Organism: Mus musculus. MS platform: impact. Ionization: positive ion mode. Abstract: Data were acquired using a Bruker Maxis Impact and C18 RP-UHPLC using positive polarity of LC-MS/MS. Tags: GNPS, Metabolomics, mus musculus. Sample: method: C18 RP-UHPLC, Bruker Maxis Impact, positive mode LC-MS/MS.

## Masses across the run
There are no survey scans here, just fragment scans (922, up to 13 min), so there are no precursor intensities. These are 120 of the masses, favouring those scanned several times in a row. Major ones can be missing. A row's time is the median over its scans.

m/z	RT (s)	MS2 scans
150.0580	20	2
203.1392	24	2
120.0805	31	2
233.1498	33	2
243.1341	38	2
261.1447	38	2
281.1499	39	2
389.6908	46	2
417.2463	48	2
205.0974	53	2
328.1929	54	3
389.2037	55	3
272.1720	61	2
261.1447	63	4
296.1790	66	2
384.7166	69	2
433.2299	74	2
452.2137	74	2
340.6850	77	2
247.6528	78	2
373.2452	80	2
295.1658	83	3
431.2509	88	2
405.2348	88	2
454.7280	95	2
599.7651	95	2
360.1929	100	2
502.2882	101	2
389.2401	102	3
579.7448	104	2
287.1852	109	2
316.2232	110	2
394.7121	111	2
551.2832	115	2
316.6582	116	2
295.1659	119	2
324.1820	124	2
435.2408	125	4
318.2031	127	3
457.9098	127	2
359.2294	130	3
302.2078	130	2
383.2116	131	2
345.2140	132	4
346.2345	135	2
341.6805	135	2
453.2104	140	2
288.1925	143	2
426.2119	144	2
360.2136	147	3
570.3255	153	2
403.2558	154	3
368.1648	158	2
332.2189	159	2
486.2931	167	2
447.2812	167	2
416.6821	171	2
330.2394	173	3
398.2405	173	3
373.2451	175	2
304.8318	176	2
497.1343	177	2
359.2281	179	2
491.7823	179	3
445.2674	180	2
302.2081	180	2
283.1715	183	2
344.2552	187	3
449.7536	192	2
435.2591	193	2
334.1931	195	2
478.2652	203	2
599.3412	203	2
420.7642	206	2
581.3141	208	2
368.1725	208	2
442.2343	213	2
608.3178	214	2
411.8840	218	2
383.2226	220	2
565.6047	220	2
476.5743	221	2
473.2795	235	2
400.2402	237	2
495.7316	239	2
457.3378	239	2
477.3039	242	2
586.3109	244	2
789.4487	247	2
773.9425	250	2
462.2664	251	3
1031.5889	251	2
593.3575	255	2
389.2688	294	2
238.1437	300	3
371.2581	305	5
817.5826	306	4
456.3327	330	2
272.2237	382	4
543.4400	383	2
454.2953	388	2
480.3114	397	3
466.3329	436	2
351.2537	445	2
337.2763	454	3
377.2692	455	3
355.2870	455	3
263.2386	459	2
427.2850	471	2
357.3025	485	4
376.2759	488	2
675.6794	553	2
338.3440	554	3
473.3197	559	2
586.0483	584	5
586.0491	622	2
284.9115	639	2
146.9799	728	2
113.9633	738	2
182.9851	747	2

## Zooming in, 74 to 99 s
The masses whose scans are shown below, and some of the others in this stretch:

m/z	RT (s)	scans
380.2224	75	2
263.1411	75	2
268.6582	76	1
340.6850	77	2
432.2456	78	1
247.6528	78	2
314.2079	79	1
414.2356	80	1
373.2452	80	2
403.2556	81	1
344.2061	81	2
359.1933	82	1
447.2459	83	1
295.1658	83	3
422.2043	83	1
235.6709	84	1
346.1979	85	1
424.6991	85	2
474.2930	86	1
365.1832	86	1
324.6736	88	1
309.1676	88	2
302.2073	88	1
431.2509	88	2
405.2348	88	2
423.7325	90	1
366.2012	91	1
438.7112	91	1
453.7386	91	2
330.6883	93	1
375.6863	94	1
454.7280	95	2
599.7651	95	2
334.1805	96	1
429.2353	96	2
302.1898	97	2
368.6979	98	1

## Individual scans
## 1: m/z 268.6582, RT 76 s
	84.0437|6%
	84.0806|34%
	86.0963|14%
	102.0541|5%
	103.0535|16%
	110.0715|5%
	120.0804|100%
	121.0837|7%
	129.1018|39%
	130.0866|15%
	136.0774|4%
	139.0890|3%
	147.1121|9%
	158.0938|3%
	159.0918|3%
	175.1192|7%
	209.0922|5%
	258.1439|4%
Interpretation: No annotation.

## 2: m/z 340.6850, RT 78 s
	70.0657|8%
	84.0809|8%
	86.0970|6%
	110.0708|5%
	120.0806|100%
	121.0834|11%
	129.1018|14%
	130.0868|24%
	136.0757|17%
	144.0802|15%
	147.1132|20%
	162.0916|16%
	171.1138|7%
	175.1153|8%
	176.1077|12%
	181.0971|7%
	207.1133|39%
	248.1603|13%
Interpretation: Fragments with one fitting formula: 86.0970 C5H12N+, 84.0809 C5H10N+, 70.0657 C4H8N+.

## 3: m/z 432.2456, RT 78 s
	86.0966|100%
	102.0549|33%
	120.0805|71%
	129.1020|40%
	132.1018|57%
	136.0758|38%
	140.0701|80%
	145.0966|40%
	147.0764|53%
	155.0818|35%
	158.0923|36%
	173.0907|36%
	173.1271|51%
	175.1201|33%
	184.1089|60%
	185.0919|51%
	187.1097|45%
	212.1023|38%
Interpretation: C18H34N5O7+; most likely C18H33N5O7 as [M+H]+. No structure assigned. A better scan would help confirm this.
Peak formulas, by exact mass:
m/z 86.0966 C5H12N+
m/z 102.0549 C4H8NO2+
m/z 132.1018 C6H14NO2+
m/z 140.0701 C7H10NO2+
m/z 145.0966 C6H13N2O2+
m/z 147.0764 C5H11N2O3+
m/z 155.0818 C7H11N2O2+
m/z 158.0923 C6H12N3O2+
m/z 184.1089 C8H14N3O2+
m/z 185.0919 C8H13N2O3+
m/z 212.1023 C9H14N3O3+
Structure candidates for C18H33N5O7 [M+H]+, most likely first:
CC(C)CC(NC(=O)C(C)NC(=O)C(NC(=O)C(N)CCC(N)=O)C(C)O)C(=O)O (in silico) 0.06
CCC(C)C(NC(=O)C(C)NC(=O)C(NC(=O)C(N)CCC(N)=O)C(C)O)C(=O)O (in silico) 0.04
other 0.90

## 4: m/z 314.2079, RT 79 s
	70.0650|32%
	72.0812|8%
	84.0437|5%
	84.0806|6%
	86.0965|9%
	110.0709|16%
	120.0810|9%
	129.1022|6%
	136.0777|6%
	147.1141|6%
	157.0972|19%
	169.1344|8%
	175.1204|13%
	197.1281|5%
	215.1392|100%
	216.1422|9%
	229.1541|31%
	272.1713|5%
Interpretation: C15H28N3O4+; most likely C15H27N3O4 as [M+H]+. No structure assigned.
Peak formulas, by exact mass:
m/z 70.0650 C4H8N+
m/z 72.0812 C4H10N+
m/z 84.0437 C4H6NO+
m/z 84.0806 C5H10N+
m/z 86.0965 C5H12N+
m/z 110.0709 C5H8N3+
m/z 157.0972 C7H13N2O2+ (loss of C8H15NO2)
m/z 169.1344 C9H17N2O+ (loss of C6H11NO3)
m/z 197.1281 C10H17N2O2+ (loss of C5H11NO2)
m/z 215.1392 C10H19N2O3+ (loss of C5H9NO)
m/z 229.1541 C11H21N2O3+ (loss of C4H7NO)
Structure candidates for C15H27N3O4 [M+H]+, most likely first:
Val-Pro-Val, CC(C)C(N)C(=O)N1CCCC1C(=O)NC(C(=O)O)C(C)C 0.22
Pro-Val-Val, CC(C)C(NC(=O)C(NC(=O)C1CCCN1)C(C)C)C(=O)O 0.06
other 0.72

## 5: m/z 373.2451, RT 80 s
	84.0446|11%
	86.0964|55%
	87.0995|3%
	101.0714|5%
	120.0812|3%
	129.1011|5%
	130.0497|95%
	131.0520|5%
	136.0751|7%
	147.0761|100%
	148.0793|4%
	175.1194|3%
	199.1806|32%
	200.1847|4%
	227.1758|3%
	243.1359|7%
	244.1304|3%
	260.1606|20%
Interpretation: C17H33N4O5+; most likely C17H32N4O5 as [M+H]+. No structure assigned. Likely class: Polypeptides.
Peak formulas, by exact mass:
m/z 84.0446 C4H6NO+
m/z 86.0964 C5H12N+
m/z 101.0714 C4H9N2O+
m/z 130.0497 C5H8NO3+
m/z 147.0761 C5H11N2O3+
m/z 199.1806 C11H23N2O+ (loss of C6H10N2O4)
m/z 260.1606 C11H22N3O4+ (loss of C6H11NO)
Structure candidates for C17H32N4O5 [M+H]+, most likely first:
Leu-Leu-Gln, CC(C)CC(N)C(=O)NC(CC(C)C)C(=O)NC(CCC(N)=O)C(=O)O 0.12
Ile-Ile-Gln, CCC(C)C(N)C(=O)NC(C(=O)NC(CCC(N)=O)C(=O)O)C(C)CC 0.09
Leu-Ile-Gln, CCC(C)C(NC(=O)C(N)CC(C)C)C(=O)NC(CCC(N)=O)C(=O)O 0.08
Ile-Leu-Gln, CCC(C)C(N)C(=O)NC(CC(C)C)C(=O)NC(CCC(N)=O)C(=O)O 0.07
other 0.64

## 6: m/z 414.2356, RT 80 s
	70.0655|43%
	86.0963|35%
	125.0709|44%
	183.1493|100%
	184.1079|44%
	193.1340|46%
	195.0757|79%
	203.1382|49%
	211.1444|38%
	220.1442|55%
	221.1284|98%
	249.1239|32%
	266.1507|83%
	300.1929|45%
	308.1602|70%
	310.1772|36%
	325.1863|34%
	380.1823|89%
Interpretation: C18H32N5O6+; most likely C18H31N5O6 as [M+H]+. No structure assigned. Likely class: Polypeptides. A better scan would help confirm this.
Peak formulas, by exact mass:
m/z 70.0655 C4H8N+
m/z 86.0963 C5H12N+
m/z 125.0709 C6H9N2O+
m/z 183.1493 C10H19N2O+
m/z 184.1079 C8H14N3O2+
m/z 193.1340 C11H17N2O+
m/z 195.0757 C9H11N2O3+
m/z 203.1382 C9H19N2O3+
m/z 211.1444 C11H19N2O2+
m/z 220.1442 C12H18N3O+ (loss of C6H14N2O5)
m/z 221.1284 C12H17N2O2+ (loss of C6H15N3O4)
m/z 249.1239 C13H17N2O3+ (loss of C5H15N3O3)
m/z 266.1507 C13H20N3O3+ (loss of C5H12N2O3)
m/z 300.1929 C14H26N3O4+ (loss of C4H6N2O2)
m/z 308.1602 C15H22N3O4+ (loss of C3H10N2O2)
m/z 310.1772 C15H24N3O4+ (loss of C3H8N2O2)
m/z 325.1863 C15H25N4O4+ (loss of C3H7NO2)
Structure candidates for C18H31N5O6 [M+H]+, most likely first:
CC(C)CC(NC(=O)CN)C(=O)N1CCCC1C(=O)NC(CCC(N)=O)C(=O)O (in silico) 0.05
CCC(C)C(NC(=O)CN)C(=O)N1CCCC1C(=O)NC(CCC(N)=O)C(=O)O (in silico) 0.05
other 0.90

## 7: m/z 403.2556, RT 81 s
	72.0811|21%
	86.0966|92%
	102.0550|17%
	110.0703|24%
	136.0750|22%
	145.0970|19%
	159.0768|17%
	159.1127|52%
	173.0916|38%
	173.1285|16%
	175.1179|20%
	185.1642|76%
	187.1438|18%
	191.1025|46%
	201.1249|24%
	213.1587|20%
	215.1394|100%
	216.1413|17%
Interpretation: C18H35N4O6+; most likely C18H34N4O6 as [M+H]+. No structure assigned. Likely class: Polypeptides.
Peak formulas, by exact mass:
m/z 72.0811 C4H10N+
m/z 86.0966 C5H12N+
m/z 102.0550 C4H8NO2+
m/z 110.0703 C5H8N3+
m/z 145.0970 C6H13N2O2+
m/z 159.0768 C6H11N2O3+
m/z 159.1127 C7H15N2O2+
m/z 173.0916 C7H13N2O3+
m/z 173.1285 C8H17N2O2+
m/z 185.1642 C10H21N2O+
m/z 187.1438 C9H19N2O2+
m/z 191.1025 C7H15N2O4+
m/z 213.1587 C11H21N2O2+ (loss of C7H14N2O4)
m/z 215.1394 C10H19N2O3+ (loss of C8H16N2O3)

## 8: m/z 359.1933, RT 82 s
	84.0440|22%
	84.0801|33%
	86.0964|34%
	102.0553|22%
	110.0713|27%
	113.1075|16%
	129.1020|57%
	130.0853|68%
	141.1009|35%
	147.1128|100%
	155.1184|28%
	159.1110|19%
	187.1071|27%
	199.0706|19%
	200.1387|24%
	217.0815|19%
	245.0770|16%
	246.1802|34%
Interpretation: Fragments with one fitting formula: 113.1075 C6H13N2+, 102.0553 C4H8NO2+, 86.0964 C5H12N+, 84.0801 C5H10N+.

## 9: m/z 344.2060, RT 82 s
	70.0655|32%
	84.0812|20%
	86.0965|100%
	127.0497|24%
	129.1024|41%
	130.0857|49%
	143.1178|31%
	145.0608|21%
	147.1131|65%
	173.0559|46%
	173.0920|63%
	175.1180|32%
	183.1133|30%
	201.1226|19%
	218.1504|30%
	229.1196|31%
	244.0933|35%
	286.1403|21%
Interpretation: Fragments with one fitting formula: 86.0965 C5H12N+, 84.0812 C5H10N+, 70.0655 C4H8N+.

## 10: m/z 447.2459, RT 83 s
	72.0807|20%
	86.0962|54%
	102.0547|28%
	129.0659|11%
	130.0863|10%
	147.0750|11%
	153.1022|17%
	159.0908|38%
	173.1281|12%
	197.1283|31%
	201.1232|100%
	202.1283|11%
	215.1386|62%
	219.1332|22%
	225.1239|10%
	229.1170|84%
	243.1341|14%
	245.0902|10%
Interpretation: C19H35N4O8+; most likely C19H34N4O8 as [M+H]+. No structure assigned. Likely class: Polypeptides.
Peak formulas, by exact mass:
m/z 72.0807 C4H10N+
m/z 86.0962 C5H12N+
m/z 102.0547 C4H8NO2+
m/z 129.0659 C5H9N2O2+
m/z 147.0750 C5H11N2O3+
m/z 153.1022 C8H13N2O+
m/z 159.0908 C10H11N2+
m/z 173.1281 C8H17N2O2+
m/z 197.1283 C10H17N2O2+
m/z 201.1232 C9H17N2O3+
m/z 215.1386 C10H19N2O3+
m/z 219.1332 C9H19N2O4+
m/z 225.1239 C11H17N2O3+
m/z 229.1170 C10H17N2O4+
m/z 243.1341 C11H19N2O4+
Structure candidates for C19H34N4O8 [M+H]+, most likely first:
CC(C)CC(NC(=O)C(CCC(=O)O)NC(=O)C(N)C(C)C)C(=O)NC(CO)C(=O)O (in silico) 0.12
CCC(C)C(NC(=O)C(CCC(=O)O)NC(=O)C(N)C(C)C)C(=O)NC(CO)C(=O)O (in silico) 0.05
other 0.83

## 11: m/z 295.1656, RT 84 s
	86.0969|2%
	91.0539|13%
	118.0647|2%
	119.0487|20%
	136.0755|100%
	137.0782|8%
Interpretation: [M+H]+, C15H22N2O4, CC(C)CC(NC(=O)C(N)Cc1ccc(O)cc1)C(=O)O, H-Tyr-Leu-OH [level 2] Alternative with the same formula: H-Tyr-Ile-OH (CCC(C)C(NC(=O)C(N)Cc1ccc(O)cc1)C(=O)O). (Carboxylic acids and derivatives).
Peak formulas, by exact mass:
m/z 86.0969 C5H12N+
m/z 91.0539 C7H7+
m/z 119.0487 C8H7O+ (loss of C7H16N2O3)

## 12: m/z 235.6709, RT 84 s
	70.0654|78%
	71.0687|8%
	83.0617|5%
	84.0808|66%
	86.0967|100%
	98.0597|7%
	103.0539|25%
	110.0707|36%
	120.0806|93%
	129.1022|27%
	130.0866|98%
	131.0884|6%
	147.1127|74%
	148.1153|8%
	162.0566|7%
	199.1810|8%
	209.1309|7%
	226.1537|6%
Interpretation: Unassigned.

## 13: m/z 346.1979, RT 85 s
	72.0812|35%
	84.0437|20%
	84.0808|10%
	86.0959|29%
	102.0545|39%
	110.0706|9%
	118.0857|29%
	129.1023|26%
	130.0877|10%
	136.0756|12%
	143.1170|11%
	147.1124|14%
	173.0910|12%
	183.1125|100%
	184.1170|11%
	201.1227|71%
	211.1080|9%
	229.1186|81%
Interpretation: [M+H]+ of C15H27N3O6; a weak lead is Glu-Val-Val, CC(C)C(NC(=O)C(NC(=O)C(N)CCC(=O)O)C(C)C)C(=O)O or something close to it.
Peak formulas, by exact mass:
m/z 72.0812 C4H10N+
m/z 84.0437 C4H6NO+
m/z 84.0808 C5H10N+
m/z 86.0959 C5H12N+
m/z 102.0545 C4H8NO2+
m/z 110.0706 C5H8N3+
m/z 118.0857 C5H12NO2+
m/z 143.1170 C7H15N2O+
m/z 173.0910 C7H13N2O3+ (loss of C8H15NO3)
m/z 183.1125 C9H15N2O2+ (loss of C6H13NO4)
m/z 201.1227 C9H17N2O3+ (loss of C6H11NO3)
m/z 211.1080 C10H15N2O3+ (loss of C5H13NO3)
m/z 229.1186 C10H17N2O4+ (loss of C5H11NO2)
Structure candidates for C15H27N3O6 [M+H]+, most likely first:
Glu-Val-Val, CC(C)C(NC(=O)C(NC(=O)C(N)CCC(=O)O)C(C)C)C(=O)O 0.37
other 0.63

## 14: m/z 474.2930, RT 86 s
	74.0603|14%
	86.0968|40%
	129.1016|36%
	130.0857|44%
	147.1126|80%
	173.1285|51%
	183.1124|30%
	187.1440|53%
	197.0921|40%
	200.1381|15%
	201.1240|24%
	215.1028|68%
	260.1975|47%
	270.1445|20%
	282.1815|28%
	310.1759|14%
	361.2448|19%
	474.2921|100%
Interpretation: C21H40N5O7+; most likely C21H39N5O7 as [M+H]+. No structure assigned. Likely class: Carboxylic acids and derivatives.
Peak formulas, by exact mass:
m/z 74.0603 C3H8NO+
m/z 86.0968 C5H12N+
m/z 173.1285 C8H17N2O2+
m/z 183.1124 C9H15N2O2+
m/z 187.1440 C9H19N2O2+
m/z 197.0921 C9H13N2O3+
m/z 200.1381 C9H18N3O2+
m/z 201.1240 C9H17N2O3+
m/z 215.1028 C9H15N2O4+
m/z 260.1975 C12H26N3O3+
m/z 270.1445 C12H20N3O4+
m/z 282.1815 C14H24N3O3+ (loss of C7H16N2O4)
m/z 310.1759 C15H24N3O4+ (loss of C6H16N2O3)
m/z 361.2448 C16H33N4O5+ (loss of C5H7NO2)
m/z 474.2921 C21H40N5O7+ precursor
Structure candidates for C21H39N5O7 [M+H]+, most likely first:
CC(=O)NC(C)C(=O)NC(C(=O)NC(CC(C)C)C(=O)NC(CCCCN)C(=O)O)C(C)O (in silico) 0.13
other 0.87

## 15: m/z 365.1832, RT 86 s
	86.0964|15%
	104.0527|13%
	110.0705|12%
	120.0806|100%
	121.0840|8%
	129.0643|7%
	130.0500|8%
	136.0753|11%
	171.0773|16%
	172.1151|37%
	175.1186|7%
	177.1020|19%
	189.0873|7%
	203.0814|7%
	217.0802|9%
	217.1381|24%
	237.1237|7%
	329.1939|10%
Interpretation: Tentative composition C17H25N4O5+.
Peak formulas, by exact mass:
m/z 86.0964 C5H12N+
m/z 110.0705 C5H8N3+
m/z 129.0643 C5H9N2O2+
m/z 130.0500 C5H8NO3+
m/z 171.0773 C7H11N2O3+ (loss of C10H14N2O2)
m/z 177.1020 C10H13N2O+ (loss of C7H12N2O4)
m/z 189.0873 C7H13N2O4+ (loss of C10H12N2O)
m/z 203.0814 C11H11N2O2+ (loss of C6H14N2O3)
m/z 217.0802 C8H13N2O5+ (loss of C9H12N2)
m/z 237.1237 C12H17N2O3+ (loss of C5H8N2O2)

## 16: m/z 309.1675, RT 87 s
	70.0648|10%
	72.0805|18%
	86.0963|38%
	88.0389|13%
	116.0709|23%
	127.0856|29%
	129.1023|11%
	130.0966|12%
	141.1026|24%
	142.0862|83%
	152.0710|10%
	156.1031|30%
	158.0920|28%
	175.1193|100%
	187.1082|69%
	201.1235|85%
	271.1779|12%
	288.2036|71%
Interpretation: Fragments with one fitting formula: 116.0709 C5H10NO2+, 88.0389 C3H6NO2+, 86.0963 C5H12N+, 72.0805 C4H10N+, 70.0648 C4H8N+. Tentative formulas, best first: C12H25N2O7+, score 0.09.

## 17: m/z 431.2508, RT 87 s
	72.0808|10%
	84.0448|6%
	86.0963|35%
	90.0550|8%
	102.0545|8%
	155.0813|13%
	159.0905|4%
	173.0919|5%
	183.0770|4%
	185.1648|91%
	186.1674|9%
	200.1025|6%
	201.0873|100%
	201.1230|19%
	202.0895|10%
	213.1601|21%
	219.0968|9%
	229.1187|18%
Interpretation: C19H35N4O7+; most likely C19H34N4O7 as [M+H]+. No structure assigned.
Peak formulas, by exact mass:
m/z 72.0808 C4H10N+
m/z 84.0448 C4H6NO+
m/z 86.0963 C5H12N+
m/z 90.0550 C3H8NO2+
m/z 102.0545 C4H8NO2+
m/z 155.0813 C7H11N2O2+
m/z 159.0905 C10H11N2+
m/z 173.0919 C7H13N2O3+
m/z 183.0770 C8H11N2O3+
m/z 185.1648 C10H21N2O+
m/z 200.1025 C8H14N3O3+
m/z 201.0873 C8H13N2O4+
m/z 201.1230 C9H17N2O3+
m/z 213.1601 C11H21N2O2+
m/z 219.0968 C8H15N2O5+
m/z 229.1187 C10H17N2O4+
Structure candidates for C19H34N4O7 [M+H]+, most likely first:
CC(C)CC(N)C(=O)NC(C(=O)NC(CCC(=O)O)C(=O)NC(C)C(=O)O)C(C)C (in silico) 0.11
CCC(C)C(N)C(=O)NC(C(=O)NC(CCC(=O)O)C(=O)NC(C)C(=O)O)C(C)C (in silico) 0.06
other 0.83

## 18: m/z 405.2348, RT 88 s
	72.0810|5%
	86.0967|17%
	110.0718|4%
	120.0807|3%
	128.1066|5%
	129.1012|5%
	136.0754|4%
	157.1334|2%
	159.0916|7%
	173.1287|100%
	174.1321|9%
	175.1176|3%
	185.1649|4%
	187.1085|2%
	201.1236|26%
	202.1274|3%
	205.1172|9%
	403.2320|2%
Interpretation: [M+H]+ of C17H32N4O7; a weak lead is CC(C)CC(NC(=O)C(NC(=O)C(N)CO)C(C)C)C(=O)NC(CO)C(=O)O or something close to it. Likely class: Polypeptides.
Peak formulas, by exact mass:
m/z 72.0810 C4H10N+
m/z 86.0967 C5H12N+
m/z 128.1066 C7H14NO+
m/z 159.0916 C10H11N2+
m/z 173.1287 C8H17N2O2+
m/z 185.1649 C10H21N2O+
m/z 201.1236 C9H17N2O3+
m/z 205.1172 C8H17N2O4+

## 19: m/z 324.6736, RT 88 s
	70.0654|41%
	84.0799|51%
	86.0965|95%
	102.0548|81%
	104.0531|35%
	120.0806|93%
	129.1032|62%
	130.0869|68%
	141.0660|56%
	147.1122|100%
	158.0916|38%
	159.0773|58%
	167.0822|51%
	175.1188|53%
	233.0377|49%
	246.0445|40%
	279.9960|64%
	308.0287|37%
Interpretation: Fragments with one fitting formula: 102.0548 C4H8NO2+, 86.0965 C5H12N+, 84.0799 C5H10N+, 70.0654 C4H8N+.

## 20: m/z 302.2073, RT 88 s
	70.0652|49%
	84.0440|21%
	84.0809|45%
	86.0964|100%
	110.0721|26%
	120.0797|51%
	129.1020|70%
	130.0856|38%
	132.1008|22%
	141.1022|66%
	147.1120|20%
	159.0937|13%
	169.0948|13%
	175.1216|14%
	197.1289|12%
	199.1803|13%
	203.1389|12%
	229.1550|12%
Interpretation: C14H28N3O4+; most likely C14H27N3O4 as [M+H]+. No structure assigned.
Peak formulas, by exact mass:
m/z 70.0652 C4H8N+
m/z 84.0440 C4H6NO+
m/z 84.0809 C5H10N+
m/z 86.0964 C5H12N+
m/z 110.0721 C5H8N3+ (loss of C9H20O4)
m/z 132.1008 C6H14NO2+ (loss of C8H14N2O2)
m/z 141.1022 C7H13N2O+ (loss of C7H15NO3)
m/z 197.1289 C10H17N2O2+ (loss of C4H11NO2)
m/z 199.1803 C11H23N2O+ (loss of C3H5NO3)
m/z 203.1389 C9H19N2O3+ (loss of C5H9NO)
m/z 229.1550 C11H21N2O3+ (loss of C3H7NO)

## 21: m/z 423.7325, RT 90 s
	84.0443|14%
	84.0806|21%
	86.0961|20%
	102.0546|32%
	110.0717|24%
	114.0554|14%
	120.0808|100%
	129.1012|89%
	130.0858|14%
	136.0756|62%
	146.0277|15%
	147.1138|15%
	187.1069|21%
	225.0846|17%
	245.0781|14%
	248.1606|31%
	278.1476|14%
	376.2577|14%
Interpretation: Fragments with one fitting formula: 114.0554 C5H8NO2+, 102.0546 C4H8NO2+, 86.0961 C5H12N+, 84.0806 C5H10N+.

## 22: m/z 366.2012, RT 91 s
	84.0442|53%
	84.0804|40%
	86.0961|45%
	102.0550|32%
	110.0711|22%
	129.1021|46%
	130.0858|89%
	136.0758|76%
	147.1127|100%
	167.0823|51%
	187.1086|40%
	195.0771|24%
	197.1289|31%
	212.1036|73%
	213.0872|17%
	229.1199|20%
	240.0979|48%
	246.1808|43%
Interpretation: C18H28N3O5+; most likely C18H27N3O5 as [M+H]+. No structure assigned.
Peak formulas, by exact mass:
m/z 84.0442 C4H6NO+
m/z 84.0804 C5H10N+
m/z 86.0961 C5H12N+
m/z 102.0550 C4H8NO2+
m/z 110.0711 C5H8N3+
m/z 167.0823 C8H11N2O2+ (loss of C10H17NO3)
m/z 187.1086 C8H15N2O3+ (loss of C10H13NO2)
m/z 195.0771 C9H11N2O3+ (loss of C9H17NO2)
m/z 197.1289 C10H17N2O2+ (loss of C8H11NO3)
m/z 212.1036 C9H14N3O3+ (loss of C9H14O2)
m/z 213.0872 C9H13N2O4+ (loss of C9H15NO)
m/z 240.0979 C10H14N3O4+ (loss of C8H14O)
m/z 246.1808 C11H24N3O3+ (loss of C7H4O2)

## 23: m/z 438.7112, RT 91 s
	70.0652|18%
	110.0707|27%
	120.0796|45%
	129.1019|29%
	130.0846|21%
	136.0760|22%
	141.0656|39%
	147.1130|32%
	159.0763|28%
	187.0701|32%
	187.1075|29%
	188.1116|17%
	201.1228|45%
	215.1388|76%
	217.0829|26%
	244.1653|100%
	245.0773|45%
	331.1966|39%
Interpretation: Fragments with one fitting formula: 70.0652 C4H8N+.

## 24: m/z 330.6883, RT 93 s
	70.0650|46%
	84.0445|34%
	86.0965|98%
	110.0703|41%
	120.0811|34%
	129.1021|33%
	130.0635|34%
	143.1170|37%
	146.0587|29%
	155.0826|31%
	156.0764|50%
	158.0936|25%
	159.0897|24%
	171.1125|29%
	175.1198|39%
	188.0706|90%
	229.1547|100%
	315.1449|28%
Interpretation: Fragments with one fitting formula: 86.0965 C5H12N+, 70.0650 C4H8N+.

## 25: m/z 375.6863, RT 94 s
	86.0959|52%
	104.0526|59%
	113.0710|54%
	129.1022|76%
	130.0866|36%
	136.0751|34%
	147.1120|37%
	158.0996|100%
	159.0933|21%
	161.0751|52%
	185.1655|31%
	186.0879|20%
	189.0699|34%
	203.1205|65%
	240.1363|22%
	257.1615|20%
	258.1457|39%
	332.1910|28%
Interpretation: Fragments with one fitting formula: 86.0959 C5H12N+.

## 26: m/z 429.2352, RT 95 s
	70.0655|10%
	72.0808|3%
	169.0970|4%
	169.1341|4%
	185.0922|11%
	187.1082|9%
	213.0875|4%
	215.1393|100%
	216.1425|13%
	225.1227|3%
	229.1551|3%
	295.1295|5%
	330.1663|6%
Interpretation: C19H33N4O7+; most likely C19H32N4O7 as [M+H]+. No structure assigned. Likely class: Polypeptides.
Peak formulas, by exact mass:
m/z 70.0655 C4H8N+
m/z 169.1341 C9H17N2O+
m/z 185.0922 C8H13N2O3+
m/z 187.1082 C8H15N2O3+
m/z 213.0875 C9H13N2O4+
m/z 215.1393 C10H19N2O3+
m/z 295.1295 C14H19N2O5+ (loss of C5H14N2O2)
m/z 330.1663 C14H24N3O6+ (loss of C5H9NO)
Structure candidates for C19H32N4O7 [M+H]+, most likely first:
CC(C)C(N)C(=O)NC(CC(=O)O)C(=O)N1CCCC1C(=O)NC(C(=O)O)C(C)C (in silico) 0.16
other 0.84

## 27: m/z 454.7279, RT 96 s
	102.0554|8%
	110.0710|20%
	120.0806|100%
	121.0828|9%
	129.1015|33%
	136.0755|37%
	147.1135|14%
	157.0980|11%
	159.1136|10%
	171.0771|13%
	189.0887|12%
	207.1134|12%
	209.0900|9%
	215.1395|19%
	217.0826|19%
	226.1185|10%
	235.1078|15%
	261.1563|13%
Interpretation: Fragments with one fitting formula: 102.0554 C4H8NO2+.

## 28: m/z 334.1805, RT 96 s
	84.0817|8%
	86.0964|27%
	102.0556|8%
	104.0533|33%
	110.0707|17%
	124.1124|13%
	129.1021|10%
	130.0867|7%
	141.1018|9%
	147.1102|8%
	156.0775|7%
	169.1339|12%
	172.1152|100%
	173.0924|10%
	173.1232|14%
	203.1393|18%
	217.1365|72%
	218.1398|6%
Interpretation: C14H28N3O4S+; most likely C14H27N3O4S as [M+H]+. No structure assigned.
Peak formulas, by exact mass:
m/z 84.0817 C5H10N+
m/z 86.0964 C5H12N+
m/z 102.0556 C4H8NO2+
m/z 104.0533 C4H10NS+
m/z 110.0707 C5H8N3+
m/z 124.1124 C8H14N+
m/z 141.1018 C7H13N2O+ (loss of C7H15NO3S)
m/z 156.0775 C6H10N3O2+ (loss of C8H18O2S)
m/z 169.1339 C9H17N2O+ (loss of C5H11NO3S)
m/z 172.1152 C9H18NS+ (loss of C5H10N2O4)
m/z 173.0924 C7H13N2O3+ (loss of C7H15NOS)
m/z 203.1393 C9H19N2O3+ (loss of C5H9NOS)
m/z 217.1365 C10H21N2OS+ (loss of C4H7NO3)

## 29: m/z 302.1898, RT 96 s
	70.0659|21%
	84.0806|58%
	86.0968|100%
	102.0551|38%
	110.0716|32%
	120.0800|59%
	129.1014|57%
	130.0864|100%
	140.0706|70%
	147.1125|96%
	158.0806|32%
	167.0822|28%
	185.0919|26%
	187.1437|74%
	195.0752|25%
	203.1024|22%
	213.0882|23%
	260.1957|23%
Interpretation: Fragments with one fitting formula: 102.0551 C4H8NO2+, 86.0968 C5H12N+, 84.0806 C5H10N+, 70.0659 C4H8N+.

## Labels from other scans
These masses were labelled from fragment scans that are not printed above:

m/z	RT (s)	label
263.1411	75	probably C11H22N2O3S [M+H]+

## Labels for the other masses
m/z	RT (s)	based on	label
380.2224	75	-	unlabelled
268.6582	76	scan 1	unlabelled
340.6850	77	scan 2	unlabelled
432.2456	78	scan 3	probably C18H33N5O7 [M+H]+
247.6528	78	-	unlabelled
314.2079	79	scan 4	probably C15H27N3O4 [M+H]+
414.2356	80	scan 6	probably C18H31N5O6 [M+H]+
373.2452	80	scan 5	probably C17H32N4O5 [M+H]+
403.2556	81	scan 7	probably C18H34N4O6 [M+H]+
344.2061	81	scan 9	unlabelled
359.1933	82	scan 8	unlabelled
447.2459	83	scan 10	probably C19H34N4O8 [M+H]+
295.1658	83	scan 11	putatively H-Tyr-Leu-OH or an isomer, C15H22N2O4 [M+H]+
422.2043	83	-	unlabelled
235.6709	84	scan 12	unlabelled
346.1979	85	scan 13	tentatively Glu-Val-Val or an isomer, C15H27N3O6 [M+H]+
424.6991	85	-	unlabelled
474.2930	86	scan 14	probably C21H39N5O7 [M+H]+
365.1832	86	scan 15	tentatively C17H25N4O5+
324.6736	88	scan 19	unlabelled
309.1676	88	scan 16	unlabelled
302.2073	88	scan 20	probably C14H27N3O4 [M+H]+
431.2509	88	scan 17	probably C19H34N4O7 [M+H]+
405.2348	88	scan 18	tentatively CC(C)CC(NC(=O)C(NC(=O)C(N)CO)C(C)C)C(=O)NC(CO)C(=O)O or an isomer, C17H32N4O7 [M+H]+
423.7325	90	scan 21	unlabelled
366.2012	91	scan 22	probably C18H27N3O5 [M+H]+
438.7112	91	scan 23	unlabelled
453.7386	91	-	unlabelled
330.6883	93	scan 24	unlabelled
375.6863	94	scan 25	unlabelled
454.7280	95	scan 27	unlabelled
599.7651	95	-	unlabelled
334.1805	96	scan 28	probably C14H27N3O4S [M+H]+
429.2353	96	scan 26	probably C19H32N4O7 [M+H]+
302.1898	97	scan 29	unlabelled
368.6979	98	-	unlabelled